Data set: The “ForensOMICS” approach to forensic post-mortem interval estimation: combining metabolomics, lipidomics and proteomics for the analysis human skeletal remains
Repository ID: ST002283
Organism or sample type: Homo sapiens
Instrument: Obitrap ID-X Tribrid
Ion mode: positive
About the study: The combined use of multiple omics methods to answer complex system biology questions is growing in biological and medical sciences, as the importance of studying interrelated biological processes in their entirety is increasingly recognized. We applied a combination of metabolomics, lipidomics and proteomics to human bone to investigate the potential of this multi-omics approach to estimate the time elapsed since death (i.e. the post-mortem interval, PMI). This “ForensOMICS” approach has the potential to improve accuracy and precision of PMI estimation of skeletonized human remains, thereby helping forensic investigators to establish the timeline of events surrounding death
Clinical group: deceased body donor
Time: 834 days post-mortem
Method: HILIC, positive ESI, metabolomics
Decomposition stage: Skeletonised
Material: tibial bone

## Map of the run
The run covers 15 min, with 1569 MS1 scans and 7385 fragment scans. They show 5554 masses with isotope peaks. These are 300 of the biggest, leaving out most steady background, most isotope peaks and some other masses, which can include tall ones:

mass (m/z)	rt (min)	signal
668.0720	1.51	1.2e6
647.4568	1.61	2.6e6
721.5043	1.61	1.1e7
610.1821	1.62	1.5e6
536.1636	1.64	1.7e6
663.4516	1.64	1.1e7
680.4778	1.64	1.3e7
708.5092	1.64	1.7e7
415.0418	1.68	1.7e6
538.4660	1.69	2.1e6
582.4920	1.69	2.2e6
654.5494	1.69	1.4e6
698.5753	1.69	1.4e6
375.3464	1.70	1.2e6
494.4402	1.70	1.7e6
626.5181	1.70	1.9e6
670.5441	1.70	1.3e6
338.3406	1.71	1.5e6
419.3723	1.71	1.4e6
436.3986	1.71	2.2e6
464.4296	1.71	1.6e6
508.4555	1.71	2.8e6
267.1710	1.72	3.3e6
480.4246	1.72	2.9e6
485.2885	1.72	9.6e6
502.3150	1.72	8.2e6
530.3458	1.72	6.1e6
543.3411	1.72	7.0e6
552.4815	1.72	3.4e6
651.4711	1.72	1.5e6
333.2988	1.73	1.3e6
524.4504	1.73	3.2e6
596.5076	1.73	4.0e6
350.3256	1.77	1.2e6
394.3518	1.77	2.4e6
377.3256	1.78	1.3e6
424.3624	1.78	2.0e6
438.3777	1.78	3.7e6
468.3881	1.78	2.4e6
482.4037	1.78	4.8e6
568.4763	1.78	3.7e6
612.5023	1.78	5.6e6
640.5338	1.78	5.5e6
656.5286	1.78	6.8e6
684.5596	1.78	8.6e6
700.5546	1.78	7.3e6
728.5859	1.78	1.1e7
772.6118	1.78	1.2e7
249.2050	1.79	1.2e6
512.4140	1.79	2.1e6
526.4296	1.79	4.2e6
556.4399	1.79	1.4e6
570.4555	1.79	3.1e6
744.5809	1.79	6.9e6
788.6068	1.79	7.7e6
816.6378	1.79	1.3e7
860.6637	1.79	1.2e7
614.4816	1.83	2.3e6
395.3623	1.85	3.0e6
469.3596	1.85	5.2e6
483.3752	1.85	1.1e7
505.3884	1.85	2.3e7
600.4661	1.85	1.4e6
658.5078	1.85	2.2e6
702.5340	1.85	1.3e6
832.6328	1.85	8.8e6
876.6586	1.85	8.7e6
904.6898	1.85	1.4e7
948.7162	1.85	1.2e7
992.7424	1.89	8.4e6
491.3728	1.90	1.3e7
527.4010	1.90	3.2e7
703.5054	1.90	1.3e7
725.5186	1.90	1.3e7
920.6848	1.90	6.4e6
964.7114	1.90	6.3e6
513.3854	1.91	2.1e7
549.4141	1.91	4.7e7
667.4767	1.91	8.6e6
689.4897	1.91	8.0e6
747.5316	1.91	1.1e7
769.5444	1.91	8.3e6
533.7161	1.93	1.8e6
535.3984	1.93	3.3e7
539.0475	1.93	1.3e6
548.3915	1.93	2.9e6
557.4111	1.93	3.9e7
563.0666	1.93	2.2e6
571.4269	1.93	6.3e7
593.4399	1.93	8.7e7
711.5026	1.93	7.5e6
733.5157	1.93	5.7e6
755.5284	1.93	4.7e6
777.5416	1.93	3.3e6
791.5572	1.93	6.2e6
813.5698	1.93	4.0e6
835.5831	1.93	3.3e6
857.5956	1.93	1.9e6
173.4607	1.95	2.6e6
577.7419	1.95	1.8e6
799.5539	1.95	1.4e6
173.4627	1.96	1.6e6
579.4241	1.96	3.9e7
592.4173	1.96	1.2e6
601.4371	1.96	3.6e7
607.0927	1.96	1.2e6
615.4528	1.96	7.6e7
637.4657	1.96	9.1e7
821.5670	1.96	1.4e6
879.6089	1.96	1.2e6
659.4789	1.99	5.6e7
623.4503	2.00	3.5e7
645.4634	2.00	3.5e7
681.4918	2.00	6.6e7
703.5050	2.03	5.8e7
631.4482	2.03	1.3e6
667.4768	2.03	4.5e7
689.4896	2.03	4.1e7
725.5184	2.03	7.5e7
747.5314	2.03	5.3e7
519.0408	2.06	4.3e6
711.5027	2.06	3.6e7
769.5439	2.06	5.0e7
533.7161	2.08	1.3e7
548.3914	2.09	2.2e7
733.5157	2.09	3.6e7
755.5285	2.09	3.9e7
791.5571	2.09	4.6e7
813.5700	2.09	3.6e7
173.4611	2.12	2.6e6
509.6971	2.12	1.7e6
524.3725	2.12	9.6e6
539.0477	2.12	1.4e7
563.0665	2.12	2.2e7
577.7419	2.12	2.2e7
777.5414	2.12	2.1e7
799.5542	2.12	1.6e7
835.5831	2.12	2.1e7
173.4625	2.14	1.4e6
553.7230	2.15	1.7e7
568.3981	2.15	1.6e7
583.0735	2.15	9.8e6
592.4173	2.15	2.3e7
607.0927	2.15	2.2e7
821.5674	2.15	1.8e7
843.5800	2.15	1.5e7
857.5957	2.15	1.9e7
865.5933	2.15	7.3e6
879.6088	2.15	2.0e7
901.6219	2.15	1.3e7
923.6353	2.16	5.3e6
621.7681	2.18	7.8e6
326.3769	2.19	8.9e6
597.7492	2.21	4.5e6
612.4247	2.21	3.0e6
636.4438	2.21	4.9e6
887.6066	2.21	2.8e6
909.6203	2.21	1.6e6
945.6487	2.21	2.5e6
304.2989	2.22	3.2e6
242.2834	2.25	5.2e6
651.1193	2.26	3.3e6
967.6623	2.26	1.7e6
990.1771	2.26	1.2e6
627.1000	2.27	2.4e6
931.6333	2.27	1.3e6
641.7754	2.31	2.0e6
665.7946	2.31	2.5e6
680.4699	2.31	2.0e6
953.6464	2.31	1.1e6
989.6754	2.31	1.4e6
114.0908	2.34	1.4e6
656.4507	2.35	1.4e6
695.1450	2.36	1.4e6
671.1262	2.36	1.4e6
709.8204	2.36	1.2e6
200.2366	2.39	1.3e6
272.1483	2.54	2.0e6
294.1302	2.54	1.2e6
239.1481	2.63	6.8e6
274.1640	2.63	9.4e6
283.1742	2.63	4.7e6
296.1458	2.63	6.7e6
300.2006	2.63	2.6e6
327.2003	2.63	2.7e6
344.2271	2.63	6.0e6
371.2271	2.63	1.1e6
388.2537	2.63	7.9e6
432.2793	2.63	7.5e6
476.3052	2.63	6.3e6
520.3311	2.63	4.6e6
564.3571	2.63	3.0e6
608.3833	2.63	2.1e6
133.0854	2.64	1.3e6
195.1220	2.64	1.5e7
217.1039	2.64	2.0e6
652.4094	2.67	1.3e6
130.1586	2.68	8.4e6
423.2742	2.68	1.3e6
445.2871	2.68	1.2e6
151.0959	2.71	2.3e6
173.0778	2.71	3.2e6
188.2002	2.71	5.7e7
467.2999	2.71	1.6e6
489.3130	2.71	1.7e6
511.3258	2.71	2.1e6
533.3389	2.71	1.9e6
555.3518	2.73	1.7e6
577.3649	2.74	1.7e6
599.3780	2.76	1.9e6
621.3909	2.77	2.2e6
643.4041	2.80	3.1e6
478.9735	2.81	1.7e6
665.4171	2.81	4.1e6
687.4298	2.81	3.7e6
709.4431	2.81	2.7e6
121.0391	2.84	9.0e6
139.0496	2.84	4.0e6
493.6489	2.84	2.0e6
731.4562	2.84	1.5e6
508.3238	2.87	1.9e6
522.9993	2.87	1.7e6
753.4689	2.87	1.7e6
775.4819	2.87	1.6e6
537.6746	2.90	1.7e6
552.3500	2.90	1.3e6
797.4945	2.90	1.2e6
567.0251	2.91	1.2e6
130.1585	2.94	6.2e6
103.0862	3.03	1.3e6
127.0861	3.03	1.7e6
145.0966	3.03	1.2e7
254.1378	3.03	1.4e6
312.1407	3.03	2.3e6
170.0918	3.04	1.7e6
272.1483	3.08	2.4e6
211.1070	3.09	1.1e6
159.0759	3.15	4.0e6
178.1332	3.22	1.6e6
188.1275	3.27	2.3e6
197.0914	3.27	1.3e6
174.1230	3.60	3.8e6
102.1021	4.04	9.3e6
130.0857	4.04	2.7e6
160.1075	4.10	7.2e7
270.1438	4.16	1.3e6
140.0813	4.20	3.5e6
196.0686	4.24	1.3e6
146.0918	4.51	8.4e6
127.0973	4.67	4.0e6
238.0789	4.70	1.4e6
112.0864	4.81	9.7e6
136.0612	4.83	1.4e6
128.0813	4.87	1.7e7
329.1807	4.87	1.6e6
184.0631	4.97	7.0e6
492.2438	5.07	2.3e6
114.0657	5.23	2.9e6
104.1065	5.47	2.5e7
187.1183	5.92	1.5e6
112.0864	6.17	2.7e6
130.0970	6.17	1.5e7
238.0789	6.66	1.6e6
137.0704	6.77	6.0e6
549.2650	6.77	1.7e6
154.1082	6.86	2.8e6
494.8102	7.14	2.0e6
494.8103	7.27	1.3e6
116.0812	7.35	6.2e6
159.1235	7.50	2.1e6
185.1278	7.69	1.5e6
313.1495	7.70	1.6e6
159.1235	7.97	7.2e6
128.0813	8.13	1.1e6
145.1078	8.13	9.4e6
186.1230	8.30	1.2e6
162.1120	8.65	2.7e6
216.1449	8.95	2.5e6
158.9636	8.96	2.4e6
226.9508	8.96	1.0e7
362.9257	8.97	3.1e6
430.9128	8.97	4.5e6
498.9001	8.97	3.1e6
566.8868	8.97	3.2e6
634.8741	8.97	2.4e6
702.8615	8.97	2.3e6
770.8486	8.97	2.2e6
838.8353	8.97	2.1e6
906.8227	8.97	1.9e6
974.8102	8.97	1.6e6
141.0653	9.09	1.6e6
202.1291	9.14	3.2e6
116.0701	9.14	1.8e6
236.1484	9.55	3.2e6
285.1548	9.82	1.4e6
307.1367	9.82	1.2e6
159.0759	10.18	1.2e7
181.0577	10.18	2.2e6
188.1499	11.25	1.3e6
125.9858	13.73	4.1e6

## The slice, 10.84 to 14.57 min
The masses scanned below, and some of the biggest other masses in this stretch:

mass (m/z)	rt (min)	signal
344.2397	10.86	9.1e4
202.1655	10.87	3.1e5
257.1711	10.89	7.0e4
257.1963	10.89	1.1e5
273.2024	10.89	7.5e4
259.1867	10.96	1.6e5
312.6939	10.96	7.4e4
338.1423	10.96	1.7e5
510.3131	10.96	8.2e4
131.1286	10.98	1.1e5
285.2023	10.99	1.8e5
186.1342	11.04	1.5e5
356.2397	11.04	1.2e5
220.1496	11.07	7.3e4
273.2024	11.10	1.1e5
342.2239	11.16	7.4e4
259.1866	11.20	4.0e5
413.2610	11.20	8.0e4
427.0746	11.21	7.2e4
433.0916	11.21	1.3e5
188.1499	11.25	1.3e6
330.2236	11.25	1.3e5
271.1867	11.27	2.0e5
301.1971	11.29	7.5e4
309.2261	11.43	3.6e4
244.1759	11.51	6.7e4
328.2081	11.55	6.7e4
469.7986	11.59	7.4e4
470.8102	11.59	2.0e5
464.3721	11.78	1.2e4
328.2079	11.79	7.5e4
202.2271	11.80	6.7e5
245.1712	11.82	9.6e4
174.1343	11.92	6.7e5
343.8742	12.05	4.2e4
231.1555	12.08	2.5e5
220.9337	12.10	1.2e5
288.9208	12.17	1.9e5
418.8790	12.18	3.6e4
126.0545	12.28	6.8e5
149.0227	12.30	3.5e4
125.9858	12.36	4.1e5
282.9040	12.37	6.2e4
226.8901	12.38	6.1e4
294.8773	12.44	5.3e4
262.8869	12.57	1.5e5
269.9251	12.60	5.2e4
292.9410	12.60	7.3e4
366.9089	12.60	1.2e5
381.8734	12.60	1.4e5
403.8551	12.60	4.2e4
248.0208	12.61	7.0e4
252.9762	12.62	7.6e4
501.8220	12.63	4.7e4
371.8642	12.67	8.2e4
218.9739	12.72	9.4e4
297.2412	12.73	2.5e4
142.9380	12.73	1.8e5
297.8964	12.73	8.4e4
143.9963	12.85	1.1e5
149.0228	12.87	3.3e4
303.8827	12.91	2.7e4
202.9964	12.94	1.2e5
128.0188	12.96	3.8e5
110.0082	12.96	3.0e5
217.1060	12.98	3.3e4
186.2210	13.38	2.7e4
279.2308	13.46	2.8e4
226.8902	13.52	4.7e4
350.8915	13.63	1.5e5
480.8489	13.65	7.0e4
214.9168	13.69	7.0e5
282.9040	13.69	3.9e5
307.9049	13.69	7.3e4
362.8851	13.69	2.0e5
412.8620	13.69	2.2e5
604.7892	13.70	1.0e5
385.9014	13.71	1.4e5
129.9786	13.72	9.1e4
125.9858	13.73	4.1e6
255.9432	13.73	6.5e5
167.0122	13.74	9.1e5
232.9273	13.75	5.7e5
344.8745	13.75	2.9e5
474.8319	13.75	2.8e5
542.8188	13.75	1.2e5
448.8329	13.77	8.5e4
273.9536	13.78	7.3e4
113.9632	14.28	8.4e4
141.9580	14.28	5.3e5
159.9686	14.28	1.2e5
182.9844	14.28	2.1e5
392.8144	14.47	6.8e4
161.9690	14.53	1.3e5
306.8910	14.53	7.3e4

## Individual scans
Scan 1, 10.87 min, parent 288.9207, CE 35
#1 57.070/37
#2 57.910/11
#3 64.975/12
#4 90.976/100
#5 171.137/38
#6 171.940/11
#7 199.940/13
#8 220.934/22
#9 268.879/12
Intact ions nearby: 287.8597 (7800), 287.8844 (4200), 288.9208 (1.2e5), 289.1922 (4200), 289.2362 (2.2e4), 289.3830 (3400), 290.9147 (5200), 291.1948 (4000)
Not annotated.

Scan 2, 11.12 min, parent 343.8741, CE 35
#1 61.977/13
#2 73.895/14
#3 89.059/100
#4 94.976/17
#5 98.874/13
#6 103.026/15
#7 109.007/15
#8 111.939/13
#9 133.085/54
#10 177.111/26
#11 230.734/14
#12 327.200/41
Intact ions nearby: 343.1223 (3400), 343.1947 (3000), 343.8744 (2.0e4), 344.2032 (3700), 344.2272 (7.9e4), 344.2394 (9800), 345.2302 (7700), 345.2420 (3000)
Not annotated. The spectrum may be mixed.

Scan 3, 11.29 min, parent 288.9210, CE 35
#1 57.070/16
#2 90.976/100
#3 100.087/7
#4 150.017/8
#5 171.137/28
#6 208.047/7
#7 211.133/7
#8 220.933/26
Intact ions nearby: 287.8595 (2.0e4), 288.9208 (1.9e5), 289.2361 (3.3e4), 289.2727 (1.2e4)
No confident match or formula.

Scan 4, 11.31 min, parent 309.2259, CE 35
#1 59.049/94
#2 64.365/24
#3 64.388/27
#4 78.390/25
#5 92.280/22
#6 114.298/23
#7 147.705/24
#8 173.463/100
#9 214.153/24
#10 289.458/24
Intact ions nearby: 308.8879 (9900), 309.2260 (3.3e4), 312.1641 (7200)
Tentative composition C15H33O6+. This scan alone may not settle the call. Much of the strong signal is not assigned to this ion.

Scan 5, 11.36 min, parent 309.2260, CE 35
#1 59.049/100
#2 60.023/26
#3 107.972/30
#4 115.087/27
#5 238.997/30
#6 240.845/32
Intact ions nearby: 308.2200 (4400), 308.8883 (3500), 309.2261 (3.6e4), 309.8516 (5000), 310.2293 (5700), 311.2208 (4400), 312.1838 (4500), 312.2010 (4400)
Tentatively PPG (5), CC(O)COC(C)COC(C)COC(C)COC(C)CO (C15H32O6, [M+H]+). Much of the strong signal is not assigned to this ion.

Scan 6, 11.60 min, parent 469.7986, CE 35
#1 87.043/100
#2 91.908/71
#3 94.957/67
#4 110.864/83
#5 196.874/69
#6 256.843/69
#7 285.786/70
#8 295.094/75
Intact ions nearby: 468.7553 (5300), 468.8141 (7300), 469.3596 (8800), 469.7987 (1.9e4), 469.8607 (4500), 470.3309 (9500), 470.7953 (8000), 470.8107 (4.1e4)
Tentatively Tribromsalan, O=C(Nc1ccc(Br)cc1)c1cc(Br)cc(Br)c1O (C13H8Br3NO2, [M+Na]+). Much of the strong signal is not assigned to this ion. The spectrum may be mixed.

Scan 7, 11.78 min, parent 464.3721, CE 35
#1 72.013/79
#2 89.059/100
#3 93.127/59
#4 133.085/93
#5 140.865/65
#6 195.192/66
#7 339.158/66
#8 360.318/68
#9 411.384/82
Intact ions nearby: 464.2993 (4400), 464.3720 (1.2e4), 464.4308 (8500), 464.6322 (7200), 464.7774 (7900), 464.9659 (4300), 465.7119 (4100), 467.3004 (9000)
Ion formula C28H50NO4+; adduct and structure open. Much of the strong signal is not assigned to this ion. The spectrum may be mixed.

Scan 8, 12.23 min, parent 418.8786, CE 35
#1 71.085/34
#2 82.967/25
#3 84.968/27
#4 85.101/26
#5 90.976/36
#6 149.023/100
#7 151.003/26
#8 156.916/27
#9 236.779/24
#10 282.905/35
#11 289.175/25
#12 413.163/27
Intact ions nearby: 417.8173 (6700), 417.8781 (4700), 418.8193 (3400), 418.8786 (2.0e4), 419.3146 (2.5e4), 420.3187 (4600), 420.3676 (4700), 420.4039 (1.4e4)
No annotation. The spectrum may be mixed.

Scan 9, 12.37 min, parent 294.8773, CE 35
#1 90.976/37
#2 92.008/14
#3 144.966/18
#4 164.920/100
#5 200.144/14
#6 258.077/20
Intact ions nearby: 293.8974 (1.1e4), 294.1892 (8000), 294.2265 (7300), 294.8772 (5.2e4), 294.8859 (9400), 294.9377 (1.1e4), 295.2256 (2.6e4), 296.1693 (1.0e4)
Reads as inorganic or metal-containing ion. Confidence 0.80.

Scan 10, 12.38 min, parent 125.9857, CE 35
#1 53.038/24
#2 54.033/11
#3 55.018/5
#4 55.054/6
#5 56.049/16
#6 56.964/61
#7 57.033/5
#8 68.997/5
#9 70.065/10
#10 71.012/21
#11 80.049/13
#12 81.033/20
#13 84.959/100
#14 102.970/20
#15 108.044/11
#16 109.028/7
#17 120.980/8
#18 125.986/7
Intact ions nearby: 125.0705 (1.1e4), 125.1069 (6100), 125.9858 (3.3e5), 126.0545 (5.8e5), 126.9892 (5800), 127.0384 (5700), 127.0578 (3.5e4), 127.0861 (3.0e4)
Probably not a sample metabolite as such: calcium adduct ion, CaC3H4NO2+. Confidence 0.60. The spectrum may be mixed.

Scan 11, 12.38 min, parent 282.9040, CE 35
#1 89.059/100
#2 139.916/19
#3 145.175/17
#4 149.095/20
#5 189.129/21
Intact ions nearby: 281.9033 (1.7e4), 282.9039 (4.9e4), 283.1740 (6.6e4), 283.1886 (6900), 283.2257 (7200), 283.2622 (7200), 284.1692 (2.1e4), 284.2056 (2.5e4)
Not annotated. The spectrum may be mixed.

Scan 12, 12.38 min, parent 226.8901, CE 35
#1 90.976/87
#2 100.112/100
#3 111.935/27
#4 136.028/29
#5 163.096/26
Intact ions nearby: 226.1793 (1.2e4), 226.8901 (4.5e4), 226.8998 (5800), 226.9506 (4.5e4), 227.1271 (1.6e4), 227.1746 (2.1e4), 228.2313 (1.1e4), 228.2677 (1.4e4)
Reads as inorganic or metal-containing ion. This scan alone may not settle the call. Confidence 0.78. The spectrum may be mixed.

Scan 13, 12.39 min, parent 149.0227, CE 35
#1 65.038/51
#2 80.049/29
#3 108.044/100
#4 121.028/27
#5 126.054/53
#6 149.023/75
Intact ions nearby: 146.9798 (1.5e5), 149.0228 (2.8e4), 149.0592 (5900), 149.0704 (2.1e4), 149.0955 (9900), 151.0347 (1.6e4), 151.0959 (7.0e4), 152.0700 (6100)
Tentative composition C8H5O3+. The spectrum may be mixed.

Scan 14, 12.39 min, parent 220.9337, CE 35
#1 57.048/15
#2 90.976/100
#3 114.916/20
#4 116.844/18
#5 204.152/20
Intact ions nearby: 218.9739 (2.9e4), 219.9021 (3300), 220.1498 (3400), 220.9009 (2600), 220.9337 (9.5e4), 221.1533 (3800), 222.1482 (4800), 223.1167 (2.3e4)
Reads as inorganic or metal-containing ion. Confidence 0.65.

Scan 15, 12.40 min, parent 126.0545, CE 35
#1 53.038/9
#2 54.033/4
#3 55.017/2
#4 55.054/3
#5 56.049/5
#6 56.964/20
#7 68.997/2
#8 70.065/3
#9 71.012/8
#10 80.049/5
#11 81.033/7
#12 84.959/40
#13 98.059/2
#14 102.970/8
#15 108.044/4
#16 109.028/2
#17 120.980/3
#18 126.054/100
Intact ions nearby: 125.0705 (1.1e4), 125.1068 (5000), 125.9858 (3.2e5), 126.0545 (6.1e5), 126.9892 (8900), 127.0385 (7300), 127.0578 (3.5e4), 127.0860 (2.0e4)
Likely formula C6H7NO2 ([M+H]+, ion C6H8NO2+).

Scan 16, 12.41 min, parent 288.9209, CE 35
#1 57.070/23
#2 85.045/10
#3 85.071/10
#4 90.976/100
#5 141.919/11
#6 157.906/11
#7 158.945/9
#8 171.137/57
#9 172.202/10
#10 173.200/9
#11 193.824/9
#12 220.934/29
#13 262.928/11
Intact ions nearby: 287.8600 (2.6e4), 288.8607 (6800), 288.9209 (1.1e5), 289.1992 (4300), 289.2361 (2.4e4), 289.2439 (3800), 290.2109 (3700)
Unknown.

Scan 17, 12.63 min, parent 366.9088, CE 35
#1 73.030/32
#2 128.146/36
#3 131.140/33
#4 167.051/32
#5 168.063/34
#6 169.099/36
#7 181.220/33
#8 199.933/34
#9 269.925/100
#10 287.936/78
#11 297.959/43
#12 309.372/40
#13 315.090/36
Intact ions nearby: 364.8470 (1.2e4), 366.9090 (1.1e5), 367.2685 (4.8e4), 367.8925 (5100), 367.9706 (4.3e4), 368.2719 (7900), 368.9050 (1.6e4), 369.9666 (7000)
Reads as inorganic or metal-containing ion. This scan alone may not settle the call. Confidence 0.78.

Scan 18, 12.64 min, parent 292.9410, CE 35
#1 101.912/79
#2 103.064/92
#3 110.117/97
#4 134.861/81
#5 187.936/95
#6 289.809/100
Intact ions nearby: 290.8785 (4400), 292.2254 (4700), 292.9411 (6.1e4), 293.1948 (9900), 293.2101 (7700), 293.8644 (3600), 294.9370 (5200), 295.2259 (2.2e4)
Reads as inorganic or metal-containing ion. Confidence 0.65.

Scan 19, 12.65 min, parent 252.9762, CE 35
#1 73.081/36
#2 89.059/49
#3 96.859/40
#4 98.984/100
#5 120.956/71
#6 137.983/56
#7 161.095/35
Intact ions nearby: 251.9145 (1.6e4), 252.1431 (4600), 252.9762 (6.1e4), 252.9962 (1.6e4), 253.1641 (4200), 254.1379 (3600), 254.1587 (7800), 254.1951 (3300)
Reads as inorganic or metal-containing ion. Confidence 0.80.

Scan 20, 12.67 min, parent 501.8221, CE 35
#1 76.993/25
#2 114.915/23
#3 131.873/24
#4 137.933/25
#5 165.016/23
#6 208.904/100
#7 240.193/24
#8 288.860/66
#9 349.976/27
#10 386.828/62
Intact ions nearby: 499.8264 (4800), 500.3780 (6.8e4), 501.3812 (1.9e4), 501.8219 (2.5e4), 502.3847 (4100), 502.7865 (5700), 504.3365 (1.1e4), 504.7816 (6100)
Reads as inorganic or metal-containing ion. Confidence 0.65.

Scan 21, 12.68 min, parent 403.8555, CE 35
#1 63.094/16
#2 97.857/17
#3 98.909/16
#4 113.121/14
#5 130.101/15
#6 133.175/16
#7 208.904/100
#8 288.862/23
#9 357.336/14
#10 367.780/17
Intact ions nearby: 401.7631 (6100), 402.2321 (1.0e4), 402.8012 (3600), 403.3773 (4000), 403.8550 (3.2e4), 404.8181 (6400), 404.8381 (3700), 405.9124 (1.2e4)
Reads as inorganic or metal-containing ion. This scan alone may not settle the call. Confidence 0.78.

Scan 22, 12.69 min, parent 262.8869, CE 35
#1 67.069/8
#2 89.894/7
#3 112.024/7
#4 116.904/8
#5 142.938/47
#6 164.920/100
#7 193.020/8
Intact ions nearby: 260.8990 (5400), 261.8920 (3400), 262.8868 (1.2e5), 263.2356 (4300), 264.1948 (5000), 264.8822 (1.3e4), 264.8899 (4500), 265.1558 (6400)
Reads as inorganic or metal-containing ion. Confidence 0.65.

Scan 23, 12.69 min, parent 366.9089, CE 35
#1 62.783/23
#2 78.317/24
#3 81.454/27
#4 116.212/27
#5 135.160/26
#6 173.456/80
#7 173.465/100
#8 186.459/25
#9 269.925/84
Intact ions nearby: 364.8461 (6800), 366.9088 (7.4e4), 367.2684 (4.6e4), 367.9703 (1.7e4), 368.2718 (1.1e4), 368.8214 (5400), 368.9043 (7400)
Reads as inorganic or metal-containing ion. This scan alone may not settle the call. Confidence 0.78.

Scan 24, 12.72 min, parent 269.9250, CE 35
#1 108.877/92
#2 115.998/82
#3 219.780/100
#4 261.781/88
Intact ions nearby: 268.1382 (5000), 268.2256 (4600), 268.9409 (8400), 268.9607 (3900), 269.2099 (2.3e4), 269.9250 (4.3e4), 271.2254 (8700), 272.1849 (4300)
Reads as inorganic or metal-containing ion. Confidence 0.65.

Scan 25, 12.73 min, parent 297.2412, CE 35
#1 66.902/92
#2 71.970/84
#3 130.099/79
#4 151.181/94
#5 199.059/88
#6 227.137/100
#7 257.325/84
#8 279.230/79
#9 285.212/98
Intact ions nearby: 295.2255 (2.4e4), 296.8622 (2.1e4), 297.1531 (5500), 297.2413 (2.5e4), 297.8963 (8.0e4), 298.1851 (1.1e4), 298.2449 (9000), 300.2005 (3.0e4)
Likely formula C18H32O3 ([M+H]+, ion C18H33O3+). Much of the strong signal is not assigned to this ion. The spectrum may be mixed.

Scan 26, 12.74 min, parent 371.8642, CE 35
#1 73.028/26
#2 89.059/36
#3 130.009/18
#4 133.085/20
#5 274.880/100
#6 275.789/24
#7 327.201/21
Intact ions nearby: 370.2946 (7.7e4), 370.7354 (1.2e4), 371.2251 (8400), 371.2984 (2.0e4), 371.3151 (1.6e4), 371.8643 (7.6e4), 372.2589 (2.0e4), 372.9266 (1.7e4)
Not annotated.

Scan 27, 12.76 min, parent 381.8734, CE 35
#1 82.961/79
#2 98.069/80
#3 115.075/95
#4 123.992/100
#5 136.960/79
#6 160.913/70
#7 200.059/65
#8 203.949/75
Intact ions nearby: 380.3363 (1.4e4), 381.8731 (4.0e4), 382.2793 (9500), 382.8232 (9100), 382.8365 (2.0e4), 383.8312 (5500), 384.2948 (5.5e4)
Reads as inorganic or metal-containing ion. This scan alone may not settle the call. Confidence 0.78.

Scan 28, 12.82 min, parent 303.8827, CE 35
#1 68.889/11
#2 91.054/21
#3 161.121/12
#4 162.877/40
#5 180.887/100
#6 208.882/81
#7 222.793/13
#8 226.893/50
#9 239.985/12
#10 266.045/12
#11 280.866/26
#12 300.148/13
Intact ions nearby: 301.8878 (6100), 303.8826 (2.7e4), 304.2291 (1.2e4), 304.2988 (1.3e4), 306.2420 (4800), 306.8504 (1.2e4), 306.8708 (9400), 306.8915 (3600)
Reads as inorganic or metal-containing ion. Confidence 0.80.

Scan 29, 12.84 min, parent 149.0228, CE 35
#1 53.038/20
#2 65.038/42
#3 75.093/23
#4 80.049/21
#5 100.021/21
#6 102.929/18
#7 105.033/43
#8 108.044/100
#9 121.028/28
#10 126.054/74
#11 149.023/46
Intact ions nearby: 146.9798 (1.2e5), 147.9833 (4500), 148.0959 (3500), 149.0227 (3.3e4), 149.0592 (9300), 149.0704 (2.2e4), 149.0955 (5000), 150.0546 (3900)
Ion formula C8H5O3+; adduct and structure open. Much of the strong signal is not assigned to this ion. The spectrum may be mixed.

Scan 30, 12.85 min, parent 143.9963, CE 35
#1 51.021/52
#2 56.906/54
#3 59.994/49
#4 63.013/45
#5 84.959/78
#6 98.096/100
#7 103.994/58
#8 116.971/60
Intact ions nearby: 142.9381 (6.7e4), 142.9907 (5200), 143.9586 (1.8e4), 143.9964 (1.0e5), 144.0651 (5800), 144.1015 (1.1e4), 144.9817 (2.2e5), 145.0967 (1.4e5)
Reads as inorganic or metal-containing ion. This scan alone may not settle the call. Confidence 0.78.

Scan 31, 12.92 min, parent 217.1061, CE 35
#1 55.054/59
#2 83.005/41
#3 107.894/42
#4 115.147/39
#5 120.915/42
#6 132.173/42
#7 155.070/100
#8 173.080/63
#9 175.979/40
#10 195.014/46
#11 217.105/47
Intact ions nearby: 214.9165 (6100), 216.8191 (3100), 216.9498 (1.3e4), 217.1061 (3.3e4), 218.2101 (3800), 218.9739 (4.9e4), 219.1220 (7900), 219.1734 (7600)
Tentative composition C10H17O5+. This scan alone may not settle the call. Much of the strong signal is not assigned to this ion.

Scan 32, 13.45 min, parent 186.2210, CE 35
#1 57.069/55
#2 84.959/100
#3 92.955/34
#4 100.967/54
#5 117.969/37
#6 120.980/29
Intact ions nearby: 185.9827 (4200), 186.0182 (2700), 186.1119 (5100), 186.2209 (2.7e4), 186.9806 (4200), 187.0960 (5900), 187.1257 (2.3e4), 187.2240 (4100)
Tentative composition C12H28N+. Much of the strong signal is not assigned to this ion.

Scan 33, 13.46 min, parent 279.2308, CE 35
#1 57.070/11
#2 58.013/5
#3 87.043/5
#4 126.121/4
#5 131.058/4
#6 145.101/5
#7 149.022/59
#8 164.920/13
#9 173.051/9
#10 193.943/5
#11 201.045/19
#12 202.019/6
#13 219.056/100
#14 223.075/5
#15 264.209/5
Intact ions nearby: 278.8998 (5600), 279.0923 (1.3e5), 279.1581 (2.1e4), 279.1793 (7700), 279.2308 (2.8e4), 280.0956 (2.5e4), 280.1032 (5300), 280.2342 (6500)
Ion formula C18H31O2+; adduct and structure open. This scan alone may not settle the call. Much of the strong signal is not assigned to this ion. The spectrum may be mixed.

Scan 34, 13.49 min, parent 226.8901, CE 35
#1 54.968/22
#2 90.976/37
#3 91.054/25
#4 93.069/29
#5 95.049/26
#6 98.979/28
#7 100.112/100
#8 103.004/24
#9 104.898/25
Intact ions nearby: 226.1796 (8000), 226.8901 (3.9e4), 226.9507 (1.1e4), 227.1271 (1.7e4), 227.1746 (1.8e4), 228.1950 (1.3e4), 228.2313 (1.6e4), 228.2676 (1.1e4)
Unknown. The spectrum may be mixed.

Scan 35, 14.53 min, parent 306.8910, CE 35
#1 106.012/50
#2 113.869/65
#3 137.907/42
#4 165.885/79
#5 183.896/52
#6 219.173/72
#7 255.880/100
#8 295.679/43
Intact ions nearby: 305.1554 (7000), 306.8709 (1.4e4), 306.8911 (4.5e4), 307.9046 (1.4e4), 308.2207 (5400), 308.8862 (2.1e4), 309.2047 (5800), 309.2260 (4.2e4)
Reads as inorganic or metal-containing ion. Confidence 0.80.

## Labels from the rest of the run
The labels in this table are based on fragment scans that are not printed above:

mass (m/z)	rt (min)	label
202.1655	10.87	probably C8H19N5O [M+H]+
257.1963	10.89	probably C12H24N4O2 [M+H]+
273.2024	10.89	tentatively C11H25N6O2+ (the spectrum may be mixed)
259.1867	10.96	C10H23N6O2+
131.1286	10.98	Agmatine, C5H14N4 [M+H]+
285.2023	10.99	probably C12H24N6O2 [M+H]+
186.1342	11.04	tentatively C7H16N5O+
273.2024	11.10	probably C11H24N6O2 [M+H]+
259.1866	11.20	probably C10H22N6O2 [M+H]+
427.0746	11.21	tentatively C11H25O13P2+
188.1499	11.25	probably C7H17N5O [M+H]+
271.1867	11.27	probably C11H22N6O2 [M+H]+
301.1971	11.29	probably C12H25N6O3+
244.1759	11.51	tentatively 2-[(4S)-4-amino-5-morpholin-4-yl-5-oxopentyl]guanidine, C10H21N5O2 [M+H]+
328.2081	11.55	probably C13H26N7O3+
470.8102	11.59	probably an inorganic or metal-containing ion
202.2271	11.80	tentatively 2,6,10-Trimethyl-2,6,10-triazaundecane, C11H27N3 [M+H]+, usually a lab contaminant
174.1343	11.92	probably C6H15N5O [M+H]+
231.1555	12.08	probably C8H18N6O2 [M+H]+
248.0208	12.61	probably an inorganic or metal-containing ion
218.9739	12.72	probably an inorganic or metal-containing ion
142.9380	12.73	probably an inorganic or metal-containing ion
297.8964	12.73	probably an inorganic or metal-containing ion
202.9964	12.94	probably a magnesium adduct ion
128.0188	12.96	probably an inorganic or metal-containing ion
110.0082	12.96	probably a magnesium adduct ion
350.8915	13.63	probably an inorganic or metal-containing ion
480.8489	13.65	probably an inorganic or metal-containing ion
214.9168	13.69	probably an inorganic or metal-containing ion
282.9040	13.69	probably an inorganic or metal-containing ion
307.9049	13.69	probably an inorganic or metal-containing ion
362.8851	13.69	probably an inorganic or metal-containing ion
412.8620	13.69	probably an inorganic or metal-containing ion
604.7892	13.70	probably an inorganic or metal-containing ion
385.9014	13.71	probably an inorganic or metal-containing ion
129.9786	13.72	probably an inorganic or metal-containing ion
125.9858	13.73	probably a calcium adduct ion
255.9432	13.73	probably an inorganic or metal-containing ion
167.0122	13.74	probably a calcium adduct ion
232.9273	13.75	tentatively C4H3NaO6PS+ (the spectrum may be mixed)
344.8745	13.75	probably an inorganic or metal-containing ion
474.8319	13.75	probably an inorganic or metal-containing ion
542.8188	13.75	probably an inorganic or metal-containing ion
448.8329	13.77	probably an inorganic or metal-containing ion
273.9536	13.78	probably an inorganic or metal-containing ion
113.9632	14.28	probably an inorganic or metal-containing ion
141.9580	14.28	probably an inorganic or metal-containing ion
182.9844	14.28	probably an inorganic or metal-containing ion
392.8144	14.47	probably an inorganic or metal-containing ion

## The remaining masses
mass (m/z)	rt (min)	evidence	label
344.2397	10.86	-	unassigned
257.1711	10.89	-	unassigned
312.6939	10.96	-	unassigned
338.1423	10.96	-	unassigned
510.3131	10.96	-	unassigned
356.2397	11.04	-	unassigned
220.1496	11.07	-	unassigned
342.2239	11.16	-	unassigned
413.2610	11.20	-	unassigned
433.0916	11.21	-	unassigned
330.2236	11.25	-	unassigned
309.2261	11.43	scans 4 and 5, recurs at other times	tentatively PPG (5), C15H32O6 [M+H]+ (the spectrum may be mixed), usually a lab contaminant (perhaps background, or a peak's tail)
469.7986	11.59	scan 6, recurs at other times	tentatively Tribromsalan, C13H8Br3NO2 [M+Na]+ (the spectrum may be mixed) (perhaps background, or a peak's tail)
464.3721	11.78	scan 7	probably C28H50NO4+ (the spectrum may be mixed)
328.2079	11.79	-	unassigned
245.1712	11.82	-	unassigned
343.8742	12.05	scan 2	unassigned
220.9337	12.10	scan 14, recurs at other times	probably an inorganic or metal-containing ion (perhaps background, or a peak's tail)
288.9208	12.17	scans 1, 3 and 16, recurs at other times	unassigned (perhaps background, or a peak's tail)
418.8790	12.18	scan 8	unassigned
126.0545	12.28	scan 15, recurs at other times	probably C6H7NO2 [M+H]+ (perhaps background, or a peak's tail)
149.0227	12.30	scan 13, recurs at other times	tentatively C8H5O3+ (the spectrum may be mixed) (perhaps background, or a peak's tail)
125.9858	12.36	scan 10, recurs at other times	probably a calcium adduct ion (perhaps background, or a peak's tail)
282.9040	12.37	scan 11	unassigned
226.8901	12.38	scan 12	probably an inorganic or metal-containing ion
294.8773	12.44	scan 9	probably an inorganic or metal-containing ion
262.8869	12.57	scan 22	probably an inorganic or metal-containing ion
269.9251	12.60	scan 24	probably an inorganic or metal-containing ion
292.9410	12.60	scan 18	probably an inorganic or metal-containing ion
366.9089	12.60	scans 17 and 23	probably an inorganic or metal-containing ion
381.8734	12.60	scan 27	probably an inorganic or metal-containing ion
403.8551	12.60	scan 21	probably an inorganic or metal-containing ion
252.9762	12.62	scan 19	probably an inorganic or metal-containing ion
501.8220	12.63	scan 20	probably an inorganic or metal-containing ion
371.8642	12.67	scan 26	unassigned
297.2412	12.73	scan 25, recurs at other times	probably C18H32O3 [M+H]+ (the spectrum may be mixed) (perhaps background, or a peak's tail)
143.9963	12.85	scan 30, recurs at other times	probably an inorganic or metal-containing ion (perhaps background, or a peak's tail)
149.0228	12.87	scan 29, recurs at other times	probably C8H5O3+ (the spectrum may be mixed) (perhaps background, or a peak's tail)
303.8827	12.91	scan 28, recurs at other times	probably an inorganic or metal-containing ion (perhaps background, or a peak's tail)
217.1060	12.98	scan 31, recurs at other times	tentatively C10H17O5+ (the spectrum may be mixed) (perhaps background, or a peak's tail)
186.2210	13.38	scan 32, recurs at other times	tentatively C12H28N+ (the spectrum may be mixed) (perhaps background, or a peak's tail)
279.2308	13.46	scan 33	probably C18H31O2+ (the spectrum may be mixed)
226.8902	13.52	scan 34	unassigned
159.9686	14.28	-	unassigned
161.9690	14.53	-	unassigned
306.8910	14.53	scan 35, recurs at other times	probably an inorganic or metal-containing ion (perhaps background, or a peak's tail)